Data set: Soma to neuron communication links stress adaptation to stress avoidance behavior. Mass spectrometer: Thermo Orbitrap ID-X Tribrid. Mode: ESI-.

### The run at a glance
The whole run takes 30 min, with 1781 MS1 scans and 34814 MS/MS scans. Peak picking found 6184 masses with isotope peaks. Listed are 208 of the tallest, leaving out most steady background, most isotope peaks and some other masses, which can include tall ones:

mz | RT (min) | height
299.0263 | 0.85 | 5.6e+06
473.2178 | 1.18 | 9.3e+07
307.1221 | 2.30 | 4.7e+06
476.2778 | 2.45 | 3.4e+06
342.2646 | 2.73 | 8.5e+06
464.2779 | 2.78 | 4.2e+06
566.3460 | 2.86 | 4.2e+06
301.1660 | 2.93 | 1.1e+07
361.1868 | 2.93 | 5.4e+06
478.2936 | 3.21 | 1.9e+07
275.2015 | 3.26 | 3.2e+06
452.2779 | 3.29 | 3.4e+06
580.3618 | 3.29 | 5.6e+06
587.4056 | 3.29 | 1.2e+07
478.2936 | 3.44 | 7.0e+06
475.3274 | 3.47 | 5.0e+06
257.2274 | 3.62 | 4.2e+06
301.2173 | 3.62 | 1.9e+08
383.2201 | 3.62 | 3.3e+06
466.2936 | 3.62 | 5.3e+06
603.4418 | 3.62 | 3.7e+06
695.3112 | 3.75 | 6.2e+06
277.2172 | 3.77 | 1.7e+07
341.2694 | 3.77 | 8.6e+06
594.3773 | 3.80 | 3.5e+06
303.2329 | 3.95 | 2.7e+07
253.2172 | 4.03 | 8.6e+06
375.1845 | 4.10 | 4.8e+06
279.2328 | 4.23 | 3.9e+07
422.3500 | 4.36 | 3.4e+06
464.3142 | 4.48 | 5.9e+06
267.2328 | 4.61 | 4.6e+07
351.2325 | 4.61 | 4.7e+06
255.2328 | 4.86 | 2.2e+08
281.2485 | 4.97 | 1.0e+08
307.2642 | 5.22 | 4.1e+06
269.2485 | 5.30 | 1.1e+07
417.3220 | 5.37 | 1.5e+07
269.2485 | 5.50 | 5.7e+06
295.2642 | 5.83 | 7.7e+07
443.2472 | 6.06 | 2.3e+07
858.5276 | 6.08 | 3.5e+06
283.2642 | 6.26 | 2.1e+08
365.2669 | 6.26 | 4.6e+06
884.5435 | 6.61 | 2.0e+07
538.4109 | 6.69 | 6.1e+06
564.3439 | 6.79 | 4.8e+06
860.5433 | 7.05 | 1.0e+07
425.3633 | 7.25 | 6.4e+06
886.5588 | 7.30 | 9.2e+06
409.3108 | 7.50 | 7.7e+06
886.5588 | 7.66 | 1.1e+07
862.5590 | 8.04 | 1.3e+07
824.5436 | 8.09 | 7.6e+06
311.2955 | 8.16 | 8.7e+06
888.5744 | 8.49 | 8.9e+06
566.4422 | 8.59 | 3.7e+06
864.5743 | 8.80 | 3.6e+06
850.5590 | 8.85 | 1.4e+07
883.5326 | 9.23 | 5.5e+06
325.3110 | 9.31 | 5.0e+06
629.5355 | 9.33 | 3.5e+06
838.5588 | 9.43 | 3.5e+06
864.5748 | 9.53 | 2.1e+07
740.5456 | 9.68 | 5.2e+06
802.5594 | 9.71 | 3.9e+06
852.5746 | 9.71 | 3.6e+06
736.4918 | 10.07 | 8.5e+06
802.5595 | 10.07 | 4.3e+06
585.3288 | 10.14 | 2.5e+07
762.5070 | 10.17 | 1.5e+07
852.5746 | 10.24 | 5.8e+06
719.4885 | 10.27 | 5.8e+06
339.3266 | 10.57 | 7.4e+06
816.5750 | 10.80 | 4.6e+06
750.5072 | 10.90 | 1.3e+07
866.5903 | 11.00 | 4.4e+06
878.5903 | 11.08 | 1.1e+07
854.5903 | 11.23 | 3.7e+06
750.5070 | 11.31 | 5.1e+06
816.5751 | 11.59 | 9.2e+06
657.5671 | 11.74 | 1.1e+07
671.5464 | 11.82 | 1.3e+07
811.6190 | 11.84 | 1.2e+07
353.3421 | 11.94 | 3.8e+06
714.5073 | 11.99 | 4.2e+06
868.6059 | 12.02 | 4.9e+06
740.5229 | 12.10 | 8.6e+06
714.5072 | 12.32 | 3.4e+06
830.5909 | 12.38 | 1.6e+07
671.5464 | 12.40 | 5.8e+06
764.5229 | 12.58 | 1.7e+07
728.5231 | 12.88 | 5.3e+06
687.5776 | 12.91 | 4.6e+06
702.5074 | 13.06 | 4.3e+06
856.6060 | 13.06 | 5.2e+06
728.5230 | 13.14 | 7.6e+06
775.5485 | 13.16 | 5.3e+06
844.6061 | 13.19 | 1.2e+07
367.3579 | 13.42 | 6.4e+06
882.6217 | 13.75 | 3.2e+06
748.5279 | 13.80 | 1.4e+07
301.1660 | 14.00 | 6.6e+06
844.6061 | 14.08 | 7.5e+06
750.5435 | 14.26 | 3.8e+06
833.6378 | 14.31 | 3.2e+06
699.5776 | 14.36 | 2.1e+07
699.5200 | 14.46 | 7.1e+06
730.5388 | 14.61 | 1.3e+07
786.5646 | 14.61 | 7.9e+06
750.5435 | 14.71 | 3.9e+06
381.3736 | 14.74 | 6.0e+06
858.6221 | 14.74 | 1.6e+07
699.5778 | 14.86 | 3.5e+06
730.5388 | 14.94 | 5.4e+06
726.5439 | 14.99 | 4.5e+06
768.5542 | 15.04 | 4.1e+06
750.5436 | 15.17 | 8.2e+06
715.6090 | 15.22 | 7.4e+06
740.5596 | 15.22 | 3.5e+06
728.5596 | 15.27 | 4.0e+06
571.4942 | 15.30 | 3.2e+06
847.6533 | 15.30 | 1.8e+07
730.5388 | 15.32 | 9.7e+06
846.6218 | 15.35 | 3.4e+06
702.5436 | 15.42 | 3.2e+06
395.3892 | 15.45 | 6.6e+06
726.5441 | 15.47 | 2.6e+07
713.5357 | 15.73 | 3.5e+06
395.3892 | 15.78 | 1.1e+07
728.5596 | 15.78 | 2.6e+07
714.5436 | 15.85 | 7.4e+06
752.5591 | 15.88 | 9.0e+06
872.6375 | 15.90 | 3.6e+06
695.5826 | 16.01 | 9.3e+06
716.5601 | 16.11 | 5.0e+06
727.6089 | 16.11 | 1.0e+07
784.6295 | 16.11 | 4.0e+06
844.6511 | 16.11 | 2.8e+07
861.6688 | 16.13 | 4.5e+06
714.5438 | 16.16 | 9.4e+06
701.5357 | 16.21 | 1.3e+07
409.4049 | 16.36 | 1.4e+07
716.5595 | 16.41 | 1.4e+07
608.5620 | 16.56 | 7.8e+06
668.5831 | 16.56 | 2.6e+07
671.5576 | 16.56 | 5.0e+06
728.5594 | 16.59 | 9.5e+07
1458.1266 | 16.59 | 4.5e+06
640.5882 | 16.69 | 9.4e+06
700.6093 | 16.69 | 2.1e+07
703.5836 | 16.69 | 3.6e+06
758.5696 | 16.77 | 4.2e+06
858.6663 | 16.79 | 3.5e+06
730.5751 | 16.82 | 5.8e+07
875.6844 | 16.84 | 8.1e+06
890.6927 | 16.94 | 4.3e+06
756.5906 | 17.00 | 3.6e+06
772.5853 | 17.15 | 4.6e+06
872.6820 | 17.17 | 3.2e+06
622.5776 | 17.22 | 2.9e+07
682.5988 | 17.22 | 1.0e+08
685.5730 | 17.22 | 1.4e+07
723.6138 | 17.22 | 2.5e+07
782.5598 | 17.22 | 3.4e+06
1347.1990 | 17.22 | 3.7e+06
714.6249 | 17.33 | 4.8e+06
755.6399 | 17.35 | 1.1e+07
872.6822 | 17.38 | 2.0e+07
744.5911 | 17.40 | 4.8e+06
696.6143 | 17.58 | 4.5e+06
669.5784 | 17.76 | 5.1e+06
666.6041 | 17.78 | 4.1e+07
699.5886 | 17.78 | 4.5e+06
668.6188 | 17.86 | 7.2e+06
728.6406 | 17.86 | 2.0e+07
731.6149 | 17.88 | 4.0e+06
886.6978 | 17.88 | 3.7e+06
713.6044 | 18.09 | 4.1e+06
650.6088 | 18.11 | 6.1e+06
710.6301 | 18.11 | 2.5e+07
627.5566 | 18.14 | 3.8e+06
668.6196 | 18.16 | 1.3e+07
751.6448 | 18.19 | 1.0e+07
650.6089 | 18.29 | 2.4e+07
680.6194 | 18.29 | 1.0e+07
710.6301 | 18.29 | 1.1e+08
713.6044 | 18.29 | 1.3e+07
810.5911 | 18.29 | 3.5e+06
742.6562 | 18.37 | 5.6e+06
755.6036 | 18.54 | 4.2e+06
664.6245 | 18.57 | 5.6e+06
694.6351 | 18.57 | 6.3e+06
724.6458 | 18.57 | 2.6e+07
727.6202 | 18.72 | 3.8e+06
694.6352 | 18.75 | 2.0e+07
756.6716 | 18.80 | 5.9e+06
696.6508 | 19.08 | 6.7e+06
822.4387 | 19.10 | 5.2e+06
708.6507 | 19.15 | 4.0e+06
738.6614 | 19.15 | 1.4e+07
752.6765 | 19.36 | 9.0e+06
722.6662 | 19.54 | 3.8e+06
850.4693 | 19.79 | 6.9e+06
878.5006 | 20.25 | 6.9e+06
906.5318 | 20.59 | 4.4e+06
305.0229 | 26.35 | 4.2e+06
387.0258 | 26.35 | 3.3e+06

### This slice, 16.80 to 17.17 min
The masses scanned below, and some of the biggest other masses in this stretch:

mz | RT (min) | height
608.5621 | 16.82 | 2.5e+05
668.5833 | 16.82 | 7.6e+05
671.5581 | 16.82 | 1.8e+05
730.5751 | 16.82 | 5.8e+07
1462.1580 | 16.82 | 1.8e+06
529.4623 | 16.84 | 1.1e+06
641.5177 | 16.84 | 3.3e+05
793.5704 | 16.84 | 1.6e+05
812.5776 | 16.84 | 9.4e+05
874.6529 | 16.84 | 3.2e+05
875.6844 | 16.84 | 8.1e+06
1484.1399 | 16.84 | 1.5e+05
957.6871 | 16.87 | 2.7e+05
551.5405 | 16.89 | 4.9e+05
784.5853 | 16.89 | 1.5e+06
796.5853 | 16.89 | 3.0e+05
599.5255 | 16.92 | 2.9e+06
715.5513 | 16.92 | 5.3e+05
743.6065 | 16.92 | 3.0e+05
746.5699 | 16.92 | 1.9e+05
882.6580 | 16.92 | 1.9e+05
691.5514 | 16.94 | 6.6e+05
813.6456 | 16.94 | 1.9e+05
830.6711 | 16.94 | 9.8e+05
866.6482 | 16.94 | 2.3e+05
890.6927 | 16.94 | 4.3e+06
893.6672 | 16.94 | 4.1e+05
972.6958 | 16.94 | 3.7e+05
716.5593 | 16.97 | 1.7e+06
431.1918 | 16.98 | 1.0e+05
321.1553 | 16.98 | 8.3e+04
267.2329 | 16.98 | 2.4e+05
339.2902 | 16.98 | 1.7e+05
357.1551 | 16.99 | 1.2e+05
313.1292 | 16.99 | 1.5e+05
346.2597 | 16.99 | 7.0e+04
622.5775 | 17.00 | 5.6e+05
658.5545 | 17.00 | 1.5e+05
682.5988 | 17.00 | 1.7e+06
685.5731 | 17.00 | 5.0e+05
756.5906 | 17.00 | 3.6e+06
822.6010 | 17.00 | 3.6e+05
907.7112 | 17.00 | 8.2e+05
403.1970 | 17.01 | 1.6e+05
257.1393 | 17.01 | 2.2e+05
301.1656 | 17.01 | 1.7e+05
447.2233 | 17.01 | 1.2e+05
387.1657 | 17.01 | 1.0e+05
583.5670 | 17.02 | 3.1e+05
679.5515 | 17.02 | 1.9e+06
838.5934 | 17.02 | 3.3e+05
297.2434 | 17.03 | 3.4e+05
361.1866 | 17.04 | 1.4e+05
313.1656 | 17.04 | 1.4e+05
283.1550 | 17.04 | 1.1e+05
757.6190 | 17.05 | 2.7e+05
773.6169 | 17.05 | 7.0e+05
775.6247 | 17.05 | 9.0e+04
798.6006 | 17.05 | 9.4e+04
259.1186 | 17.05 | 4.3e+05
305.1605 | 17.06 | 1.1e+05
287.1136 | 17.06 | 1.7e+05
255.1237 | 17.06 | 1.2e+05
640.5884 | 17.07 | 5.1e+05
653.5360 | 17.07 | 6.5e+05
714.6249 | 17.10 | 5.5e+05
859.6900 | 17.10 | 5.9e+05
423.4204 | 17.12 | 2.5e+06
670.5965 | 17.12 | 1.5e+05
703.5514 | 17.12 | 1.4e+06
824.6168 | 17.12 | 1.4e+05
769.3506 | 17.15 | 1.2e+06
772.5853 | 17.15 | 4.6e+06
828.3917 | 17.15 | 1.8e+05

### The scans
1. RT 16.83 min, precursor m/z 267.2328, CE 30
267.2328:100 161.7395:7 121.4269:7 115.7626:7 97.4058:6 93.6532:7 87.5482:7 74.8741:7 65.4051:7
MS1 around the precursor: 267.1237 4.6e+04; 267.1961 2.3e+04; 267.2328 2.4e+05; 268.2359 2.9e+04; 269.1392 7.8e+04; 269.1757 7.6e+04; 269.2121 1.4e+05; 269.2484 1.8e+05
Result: Ion formula C17H31O2-; adduct and structure open. This scan alone may not settle the call.

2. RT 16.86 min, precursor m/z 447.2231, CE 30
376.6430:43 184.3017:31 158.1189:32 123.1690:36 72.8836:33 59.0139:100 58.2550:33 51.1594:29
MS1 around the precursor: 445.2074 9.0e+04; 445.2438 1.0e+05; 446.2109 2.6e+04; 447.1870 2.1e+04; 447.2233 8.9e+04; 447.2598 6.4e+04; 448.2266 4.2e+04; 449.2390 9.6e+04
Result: Ion formula probably C21H35O10-. Some main peaks are unassigned, so the spectrum may be mixed.

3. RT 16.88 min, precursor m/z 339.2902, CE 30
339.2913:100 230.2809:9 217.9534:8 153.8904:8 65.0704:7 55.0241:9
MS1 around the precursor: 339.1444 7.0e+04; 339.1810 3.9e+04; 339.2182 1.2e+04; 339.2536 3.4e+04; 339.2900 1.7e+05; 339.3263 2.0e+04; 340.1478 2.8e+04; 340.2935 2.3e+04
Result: Ion formula probably C21H39O3-. This scan alone may not settle the call. The spectrum may be mixed.

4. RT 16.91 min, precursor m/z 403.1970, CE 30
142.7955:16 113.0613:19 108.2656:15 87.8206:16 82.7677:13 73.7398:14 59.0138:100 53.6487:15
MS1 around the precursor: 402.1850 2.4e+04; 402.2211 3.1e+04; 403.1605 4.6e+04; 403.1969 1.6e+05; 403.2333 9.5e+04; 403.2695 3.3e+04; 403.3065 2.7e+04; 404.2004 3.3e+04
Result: Ion formula probably C19H31O9-. (p = 0.73) The spectrum may be mixed.
Fragment ions:
113.0613: C6H9O2-
59.0138: C2H3O2-

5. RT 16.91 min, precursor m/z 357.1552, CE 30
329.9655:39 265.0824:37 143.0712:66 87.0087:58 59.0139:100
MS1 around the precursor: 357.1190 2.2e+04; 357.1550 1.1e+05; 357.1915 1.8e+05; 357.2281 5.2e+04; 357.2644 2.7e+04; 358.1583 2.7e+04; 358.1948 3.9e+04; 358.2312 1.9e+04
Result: Ion formula C17H25O8-; adduct and structure open. This scan alone may not settle the call. (p = 0.90) The spectrum may be mixed.
Fragment ions:
143.0712: C7H11O3-
87.0087: C3H3O3-
59.0139: C2H3O2-

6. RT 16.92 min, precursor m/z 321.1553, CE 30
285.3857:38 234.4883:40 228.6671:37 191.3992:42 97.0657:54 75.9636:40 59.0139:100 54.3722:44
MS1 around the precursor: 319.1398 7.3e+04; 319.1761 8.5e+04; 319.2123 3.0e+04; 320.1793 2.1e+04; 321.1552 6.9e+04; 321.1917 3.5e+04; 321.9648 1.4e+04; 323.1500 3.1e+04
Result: Ion formula probably C14H25O8-. Some main peaks are unassigned, so the spectrum may be mixed.

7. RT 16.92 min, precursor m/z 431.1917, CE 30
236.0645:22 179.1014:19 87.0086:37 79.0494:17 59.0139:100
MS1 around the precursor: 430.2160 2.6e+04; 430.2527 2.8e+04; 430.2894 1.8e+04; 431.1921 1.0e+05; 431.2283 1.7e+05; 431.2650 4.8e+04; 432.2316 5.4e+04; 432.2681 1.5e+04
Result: Ion formula probably C20H31O10-. (p = 0.88) The spectrum may be mixed.
Fragment ions:
87.0086: C3H3O3-
59.0139: C2H3O2-

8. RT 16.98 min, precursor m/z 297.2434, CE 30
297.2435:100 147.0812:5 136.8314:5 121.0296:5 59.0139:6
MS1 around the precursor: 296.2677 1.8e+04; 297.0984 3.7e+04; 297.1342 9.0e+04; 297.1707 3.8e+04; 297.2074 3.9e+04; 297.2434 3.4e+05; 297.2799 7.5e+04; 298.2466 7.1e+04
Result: Ion formula probably C18H33O3-. (p = 0.90).
Fragment ions:
297.2435: precursor
147.0812: C10H11O-
59.0139: C2H3O2-

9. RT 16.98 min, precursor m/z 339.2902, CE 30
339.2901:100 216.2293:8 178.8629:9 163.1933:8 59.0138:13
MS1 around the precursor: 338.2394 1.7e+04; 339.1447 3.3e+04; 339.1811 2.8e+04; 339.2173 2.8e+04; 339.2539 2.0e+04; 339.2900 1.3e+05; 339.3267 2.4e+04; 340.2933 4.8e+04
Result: Ion formula probably C21H39O3-. This scan alone may not settle the call. The spectrum may be mixed.

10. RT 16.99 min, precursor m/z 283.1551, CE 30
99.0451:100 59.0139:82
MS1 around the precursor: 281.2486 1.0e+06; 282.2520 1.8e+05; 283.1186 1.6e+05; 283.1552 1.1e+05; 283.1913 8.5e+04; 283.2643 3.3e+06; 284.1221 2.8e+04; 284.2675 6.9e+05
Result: Likely formula C15H24O5 ([M-H]-, ion C15H23O5-). (p = 0.81) The spectrum may be mixed.
Fragment ions:
99.0451: C5H7O2-
59.0139: C2H3O2-

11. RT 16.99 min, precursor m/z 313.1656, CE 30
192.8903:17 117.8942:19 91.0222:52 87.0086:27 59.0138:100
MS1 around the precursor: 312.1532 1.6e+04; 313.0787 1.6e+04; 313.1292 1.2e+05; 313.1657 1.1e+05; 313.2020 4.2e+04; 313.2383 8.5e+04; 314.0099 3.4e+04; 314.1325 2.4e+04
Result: Ion formula probably C16H25O6-. (p = 0.75) The spectrum may be mixed.
Fragment ions:
87.0086: C3H3O3-
59.0138: C2H3O2-

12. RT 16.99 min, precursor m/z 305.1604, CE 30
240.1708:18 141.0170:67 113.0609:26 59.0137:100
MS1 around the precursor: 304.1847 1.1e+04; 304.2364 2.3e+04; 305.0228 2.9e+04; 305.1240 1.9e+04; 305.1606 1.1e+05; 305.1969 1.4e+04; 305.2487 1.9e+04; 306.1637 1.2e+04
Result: Ion formula C14H25O7-; adduct and structure open. This scan alone may not settle the call. (p = 0.95).
Fragment ions:
113.0609: C6H9O2-
59.0137: C2H3O2-

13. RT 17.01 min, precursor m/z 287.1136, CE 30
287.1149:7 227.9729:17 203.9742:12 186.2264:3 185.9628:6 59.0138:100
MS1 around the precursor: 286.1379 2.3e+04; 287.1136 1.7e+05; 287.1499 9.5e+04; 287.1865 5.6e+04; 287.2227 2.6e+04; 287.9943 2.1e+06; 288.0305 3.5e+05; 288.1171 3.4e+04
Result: Ion formula probably C13H19O7-. (p = 0.56) The spectrum may be mixed.
Fragment ions:
287.1149: precursor
59.0138: C2H3O2-

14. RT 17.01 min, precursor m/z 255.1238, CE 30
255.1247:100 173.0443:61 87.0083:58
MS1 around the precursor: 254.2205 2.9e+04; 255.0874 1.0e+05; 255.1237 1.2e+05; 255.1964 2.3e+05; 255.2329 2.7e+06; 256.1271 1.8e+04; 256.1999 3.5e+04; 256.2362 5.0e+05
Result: Ion formula probably C13H19O5-. This scan alone may not settle the call. The spectrum may be mixed.

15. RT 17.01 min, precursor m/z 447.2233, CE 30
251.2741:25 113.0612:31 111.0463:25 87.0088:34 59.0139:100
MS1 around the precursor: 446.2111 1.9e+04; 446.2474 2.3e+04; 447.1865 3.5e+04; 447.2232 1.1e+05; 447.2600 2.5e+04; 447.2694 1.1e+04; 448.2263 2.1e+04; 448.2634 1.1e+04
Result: Ion formula C21H35O10-; adduct and structure open. (p = 0.93).
Fragment ions:
113.0612: C6H9O2-
87.0088: C3H3O3-
59.0139: C2H3O2-

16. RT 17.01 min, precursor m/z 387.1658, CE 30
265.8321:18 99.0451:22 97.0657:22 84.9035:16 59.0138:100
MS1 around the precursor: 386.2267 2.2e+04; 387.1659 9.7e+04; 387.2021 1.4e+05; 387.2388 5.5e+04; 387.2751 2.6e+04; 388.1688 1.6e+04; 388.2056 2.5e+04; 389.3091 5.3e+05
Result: Ion formula probably C18H27O9-. (p = 0.87) The spectrum may be mixed.
Fragment ions:
99.0451: C5H7O2-
97.0657: C6H9O-
59.0138: C2H3O2-

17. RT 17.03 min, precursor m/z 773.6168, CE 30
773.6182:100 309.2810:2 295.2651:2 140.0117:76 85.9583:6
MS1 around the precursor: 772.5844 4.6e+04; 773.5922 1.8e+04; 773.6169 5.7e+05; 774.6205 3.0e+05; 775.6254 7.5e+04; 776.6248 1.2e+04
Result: Likely formula C43H87N2O7P ([M-H]-, ion C43H86N2O7P-). (p = 0.92). Likely class: Organic phosphoric acids and derivatives.
Fragment ions:
773.6182: precursor
140.0117: C2H7NO4P-

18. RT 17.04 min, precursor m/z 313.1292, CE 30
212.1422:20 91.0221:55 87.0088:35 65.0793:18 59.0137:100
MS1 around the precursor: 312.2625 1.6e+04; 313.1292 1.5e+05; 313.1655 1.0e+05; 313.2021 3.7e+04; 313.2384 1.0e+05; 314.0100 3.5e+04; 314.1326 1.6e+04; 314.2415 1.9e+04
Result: Ion formula C15H21O7-; adduct and structure open. This ion alone may not settle the call. (p = 0.93).
Fragment ions:
87.0088: C3H3O3-
59.0137: C2H3O2-

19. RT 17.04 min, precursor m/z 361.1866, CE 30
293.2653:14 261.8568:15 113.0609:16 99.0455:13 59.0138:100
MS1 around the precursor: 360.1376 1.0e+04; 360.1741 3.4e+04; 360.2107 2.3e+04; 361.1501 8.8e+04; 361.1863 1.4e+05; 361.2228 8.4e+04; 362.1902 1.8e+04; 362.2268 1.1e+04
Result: Ion formula C17H29O8-; adduct and structure open. (p = 0.92).
Fragment ions:
113.0609: C6H9O2-
99.0455: C5H7O2-
59.0138: C2H3O2-

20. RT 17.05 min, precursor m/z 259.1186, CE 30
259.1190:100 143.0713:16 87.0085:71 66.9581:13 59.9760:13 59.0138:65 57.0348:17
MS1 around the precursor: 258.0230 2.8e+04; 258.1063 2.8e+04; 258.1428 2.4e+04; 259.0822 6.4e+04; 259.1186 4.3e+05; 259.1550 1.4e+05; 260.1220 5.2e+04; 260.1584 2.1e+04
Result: Ion formula C12H19O6-; adduct and structure open. (p = 0.99).
Fragment ions:
259.1190: precursor
143.0713: C7H11O3-
87.0085: C3H3O3-
59.0138: C2H3O2-
57.0348: C3H5O-

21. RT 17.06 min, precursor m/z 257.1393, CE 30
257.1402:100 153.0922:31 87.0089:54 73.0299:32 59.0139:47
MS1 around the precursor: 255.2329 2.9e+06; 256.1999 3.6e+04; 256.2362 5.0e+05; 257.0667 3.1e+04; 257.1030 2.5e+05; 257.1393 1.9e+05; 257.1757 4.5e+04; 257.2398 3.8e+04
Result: Ion formula C13H21O5-; adduct and structure open. (p = 0.95).
Fragment ions:
257.1402: precursor
153.0922: C9H13O2-
87.0089: C3H3O3-
73.0299: C3H5O2-
59.0139: C2H3O2-

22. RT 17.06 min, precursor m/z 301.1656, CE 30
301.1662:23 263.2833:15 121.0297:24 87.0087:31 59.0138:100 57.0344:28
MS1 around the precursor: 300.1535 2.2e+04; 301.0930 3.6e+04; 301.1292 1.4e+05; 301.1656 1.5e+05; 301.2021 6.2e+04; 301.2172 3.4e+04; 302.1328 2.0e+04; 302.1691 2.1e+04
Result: Ion formula C15H25O6-; adduct and structure open. (p = 0.98).
Fragment ions:
301.1662: precursor
121.0297: C7H5O2-
87.0087: C3H3O3-
59.0138: C2H3O2-
57.0344: C3H5O-

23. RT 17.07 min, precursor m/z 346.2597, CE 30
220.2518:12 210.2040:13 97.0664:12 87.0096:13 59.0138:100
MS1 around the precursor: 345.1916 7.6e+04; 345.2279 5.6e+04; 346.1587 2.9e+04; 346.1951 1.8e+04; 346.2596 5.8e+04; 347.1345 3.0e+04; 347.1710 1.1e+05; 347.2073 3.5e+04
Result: Ion formula C18H36NO5-; adduct and structure open. (p = 0.95).
Fragment ions:
97.0664: C6H9O-
87.0096: C3H3O3-
59.0138: C2H3O2-

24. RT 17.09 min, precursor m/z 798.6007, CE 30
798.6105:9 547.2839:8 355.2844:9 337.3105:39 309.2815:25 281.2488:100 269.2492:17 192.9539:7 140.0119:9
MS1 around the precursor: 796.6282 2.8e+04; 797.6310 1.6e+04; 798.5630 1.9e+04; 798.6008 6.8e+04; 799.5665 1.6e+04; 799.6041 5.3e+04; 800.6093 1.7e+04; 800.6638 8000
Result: Lipid: PE 40:2 (C45H86NO8P, [M-H]-).
Fragment ions:
798.6105: precursor
355.2844: C21H39O4-
337.3105: C22H41O2-
281.2488: C18H33O2-
269.2492: C17H33O2-
192.9539: C4H2O7P-
140.0119: C2H7NO4P-

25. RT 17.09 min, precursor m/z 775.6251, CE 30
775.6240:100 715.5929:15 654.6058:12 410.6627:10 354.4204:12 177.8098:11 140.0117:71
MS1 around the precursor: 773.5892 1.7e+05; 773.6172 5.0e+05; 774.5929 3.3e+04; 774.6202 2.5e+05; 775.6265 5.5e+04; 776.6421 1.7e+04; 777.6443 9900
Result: Tentatively the lipid PE-Cer 41:1;O3 (C43H87N2O7P, [M-H]-). The selected precursor is its M+2 isotope peak. (p = 0.68)

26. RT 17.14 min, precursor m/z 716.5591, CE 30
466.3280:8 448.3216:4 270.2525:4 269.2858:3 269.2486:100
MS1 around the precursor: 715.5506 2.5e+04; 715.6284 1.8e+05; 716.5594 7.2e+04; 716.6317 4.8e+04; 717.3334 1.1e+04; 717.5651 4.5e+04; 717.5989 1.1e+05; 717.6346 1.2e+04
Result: [M-H]- of PE O-35:1, C40H80NO7P. (p = 0.98).
Fragment ions:
269.2486: C17H33O2-

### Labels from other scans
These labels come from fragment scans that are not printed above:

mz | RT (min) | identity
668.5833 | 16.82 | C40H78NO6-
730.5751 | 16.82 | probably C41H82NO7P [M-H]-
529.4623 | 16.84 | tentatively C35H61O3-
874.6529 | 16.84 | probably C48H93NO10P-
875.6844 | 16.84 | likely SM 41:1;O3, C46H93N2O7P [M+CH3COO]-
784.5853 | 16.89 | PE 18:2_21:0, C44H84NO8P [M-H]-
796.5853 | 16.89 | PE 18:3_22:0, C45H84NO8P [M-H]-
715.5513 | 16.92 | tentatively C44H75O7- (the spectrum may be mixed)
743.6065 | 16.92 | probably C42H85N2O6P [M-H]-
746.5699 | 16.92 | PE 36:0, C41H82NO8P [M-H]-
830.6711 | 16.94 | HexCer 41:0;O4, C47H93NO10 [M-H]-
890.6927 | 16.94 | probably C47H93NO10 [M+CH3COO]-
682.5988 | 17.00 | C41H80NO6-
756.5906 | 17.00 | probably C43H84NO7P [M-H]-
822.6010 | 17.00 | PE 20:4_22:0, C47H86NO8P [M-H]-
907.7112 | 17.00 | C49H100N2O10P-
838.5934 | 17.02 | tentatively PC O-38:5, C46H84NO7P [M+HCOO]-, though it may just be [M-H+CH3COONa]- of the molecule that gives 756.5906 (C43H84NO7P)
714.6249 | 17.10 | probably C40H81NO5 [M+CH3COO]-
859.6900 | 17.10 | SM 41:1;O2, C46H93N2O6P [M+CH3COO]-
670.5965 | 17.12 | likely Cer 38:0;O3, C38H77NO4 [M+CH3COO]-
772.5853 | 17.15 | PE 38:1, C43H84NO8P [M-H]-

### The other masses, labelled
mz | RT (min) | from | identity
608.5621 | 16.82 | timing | probably [M-H]- of the molecule that gives 668.5833 (C38H75NO4)
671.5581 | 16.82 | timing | probably [M+NO3]- of the molecule that gives 668.5833 (C38H75NO4)
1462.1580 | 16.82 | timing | probably [2M-H]- of the molecule that gives 730.5751 (C41H82NO7P)
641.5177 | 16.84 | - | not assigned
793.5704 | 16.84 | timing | probably [M+NO3]- of the molecule that gives 730.5751 (C41H82NO7P)
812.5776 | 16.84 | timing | probably [M-H+CH3COONa]- of the molecule that gives 730.5751 (C41H82NO7P)
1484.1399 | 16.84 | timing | probably [2M+Na-2H]- of the molecule that gives 730.5751 (C41H82NO7P)
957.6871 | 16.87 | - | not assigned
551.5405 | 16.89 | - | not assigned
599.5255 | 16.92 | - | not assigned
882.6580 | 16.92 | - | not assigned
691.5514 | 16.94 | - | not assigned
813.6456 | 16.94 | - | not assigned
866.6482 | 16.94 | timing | probably [M+Cl]- of the molecule that gives 830.6711 (HexCer 41:0;O4)
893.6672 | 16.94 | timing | probably [M+NO3]- of the molecule that gives 830.6711 (HexCer 41:0;O4)
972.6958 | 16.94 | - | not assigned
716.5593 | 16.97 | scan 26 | PE O-35:1, C40H80NO7P [M-H]-
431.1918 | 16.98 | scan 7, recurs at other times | tentatively C20H31O10- (the spectrum may be mixed) (perhaps background, or a peak's tail)
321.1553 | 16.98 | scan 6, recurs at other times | tentatively C14H25O8- (the spectrum may be mixed) (perhaps background, or a peak's tail)
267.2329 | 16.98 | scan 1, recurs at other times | probably C17H31O2- (perhaps background, or a peak's tail)
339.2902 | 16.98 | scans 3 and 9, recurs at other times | tentatively C21H39O3- (the spectrum may be mixed) (perhaps background, or a peak's tail)
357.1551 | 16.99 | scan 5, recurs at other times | probably C17H25O8- (the spectrum may be mixed) (perhaps background, or a peak's tail)
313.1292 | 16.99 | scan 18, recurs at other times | probably C15H21O7- (perhaps background, or a peak's tail)
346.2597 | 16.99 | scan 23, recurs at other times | C18H36NO5- (perhaps background, or a peak's tail)
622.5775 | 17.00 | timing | probably [M-H]- of the molecule that gives 682.5988 (C39H77NO4)
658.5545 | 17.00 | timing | probably [M+Cl]- of the molecule that gives 682.5988 (C39H77NO4)
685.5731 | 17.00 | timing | probably [M+NO3]- of the molecule that gives 682.5988 (C39H77NO4)
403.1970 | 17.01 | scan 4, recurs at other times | tentatively C19H31O9- (the spectrum may be mixed) (perhaps background, or a peak's tail)
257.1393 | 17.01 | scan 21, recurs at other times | C13H21O5- (perhaps background, or a peak's tail)
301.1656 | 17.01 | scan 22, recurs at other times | C15H25O6- (perhaps background, or a peak's tail)
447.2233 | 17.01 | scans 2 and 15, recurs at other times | tentatively C21H35O10- (the spectrum may be mixed) (perhaps background, or a peak's tail)
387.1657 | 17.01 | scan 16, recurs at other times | tentatively C18H27O9- (the spectrum may be mixed) (perhaps background, or a peak's tail)
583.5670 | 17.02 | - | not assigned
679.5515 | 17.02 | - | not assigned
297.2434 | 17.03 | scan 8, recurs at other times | tentatively C18H33O3- (perhaps background, or a peak's tail)
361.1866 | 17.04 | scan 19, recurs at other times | C17H29O8- (perhaps background, or a peak's tail)
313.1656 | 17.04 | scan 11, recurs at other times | tentatively C16H25O6- (the spectrum may be mixed) (perhaps background, or a peak's tail)
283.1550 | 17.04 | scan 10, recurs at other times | probably C15H24O5 [M-H]- (the spectrum may be mixed) (perhaps background, or a peak's tail)
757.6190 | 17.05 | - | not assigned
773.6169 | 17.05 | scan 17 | probably C43H87N2O7P [M-H]-
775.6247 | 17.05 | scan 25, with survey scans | probably an isotope peak of 773.6169
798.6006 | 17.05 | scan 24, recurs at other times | PE 40:2, C45H86NO8P [M-H]- (perhaps background, or a peak's tail)
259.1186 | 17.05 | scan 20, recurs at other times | C12H19O6- (perhaps background, or a peak's tail)
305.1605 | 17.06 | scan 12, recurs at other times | probably C14H25O7- (perhaps background, or a peak's tail)
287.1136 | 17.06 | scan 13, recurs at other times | tentatively C13H19O7- (the spectrum may be mixed) (perhaps background, or a peak's tail)
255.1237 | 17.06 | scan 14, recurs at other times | tentatively C13H19O5- (the spectrum may be mixed) (perhaps background, or a peak's tail)
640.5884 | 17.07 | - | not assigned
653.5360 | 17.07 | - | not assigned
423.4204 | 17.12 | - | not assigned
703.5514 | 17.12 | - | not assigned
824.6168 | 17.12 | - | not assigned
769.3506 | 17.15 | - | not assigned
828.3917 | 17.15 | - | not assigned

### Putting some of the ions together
- At 16.82 min, 5 masses probably come from one molecule, C41H82NO7P: 730.5751 [M-H]-, 793.5704 [M+NO3]-, 812.5776 [M-H+CH3COONa]-, 1462.1580 [2M-H]- and 1484.1399 [2M+Na-2H]-.
- At 16.82 min, 3 masses probably come from one molecule, C38H75NO4: 668.5833 [M+CH3COO]-, 608.5621 [M-H]- and 671.5581 [M+NO3]-.
- At 16.94 min, 3 masses probably come from one molecule, HexCer 41:0;O4 (C47H93NO10): 830.6711 [M-H]-, 866.6482 [M+Cl]- and 893.6672 [M+NO3]-.
- At 17.00 min, 4 masses probably come from one molecule, C39H77NO4: 682.5988 [M+CH3COO]-, 622.5775 [M-H]-, 658.5545 [M+Cl]- and 685.5731 [M+NO3]-.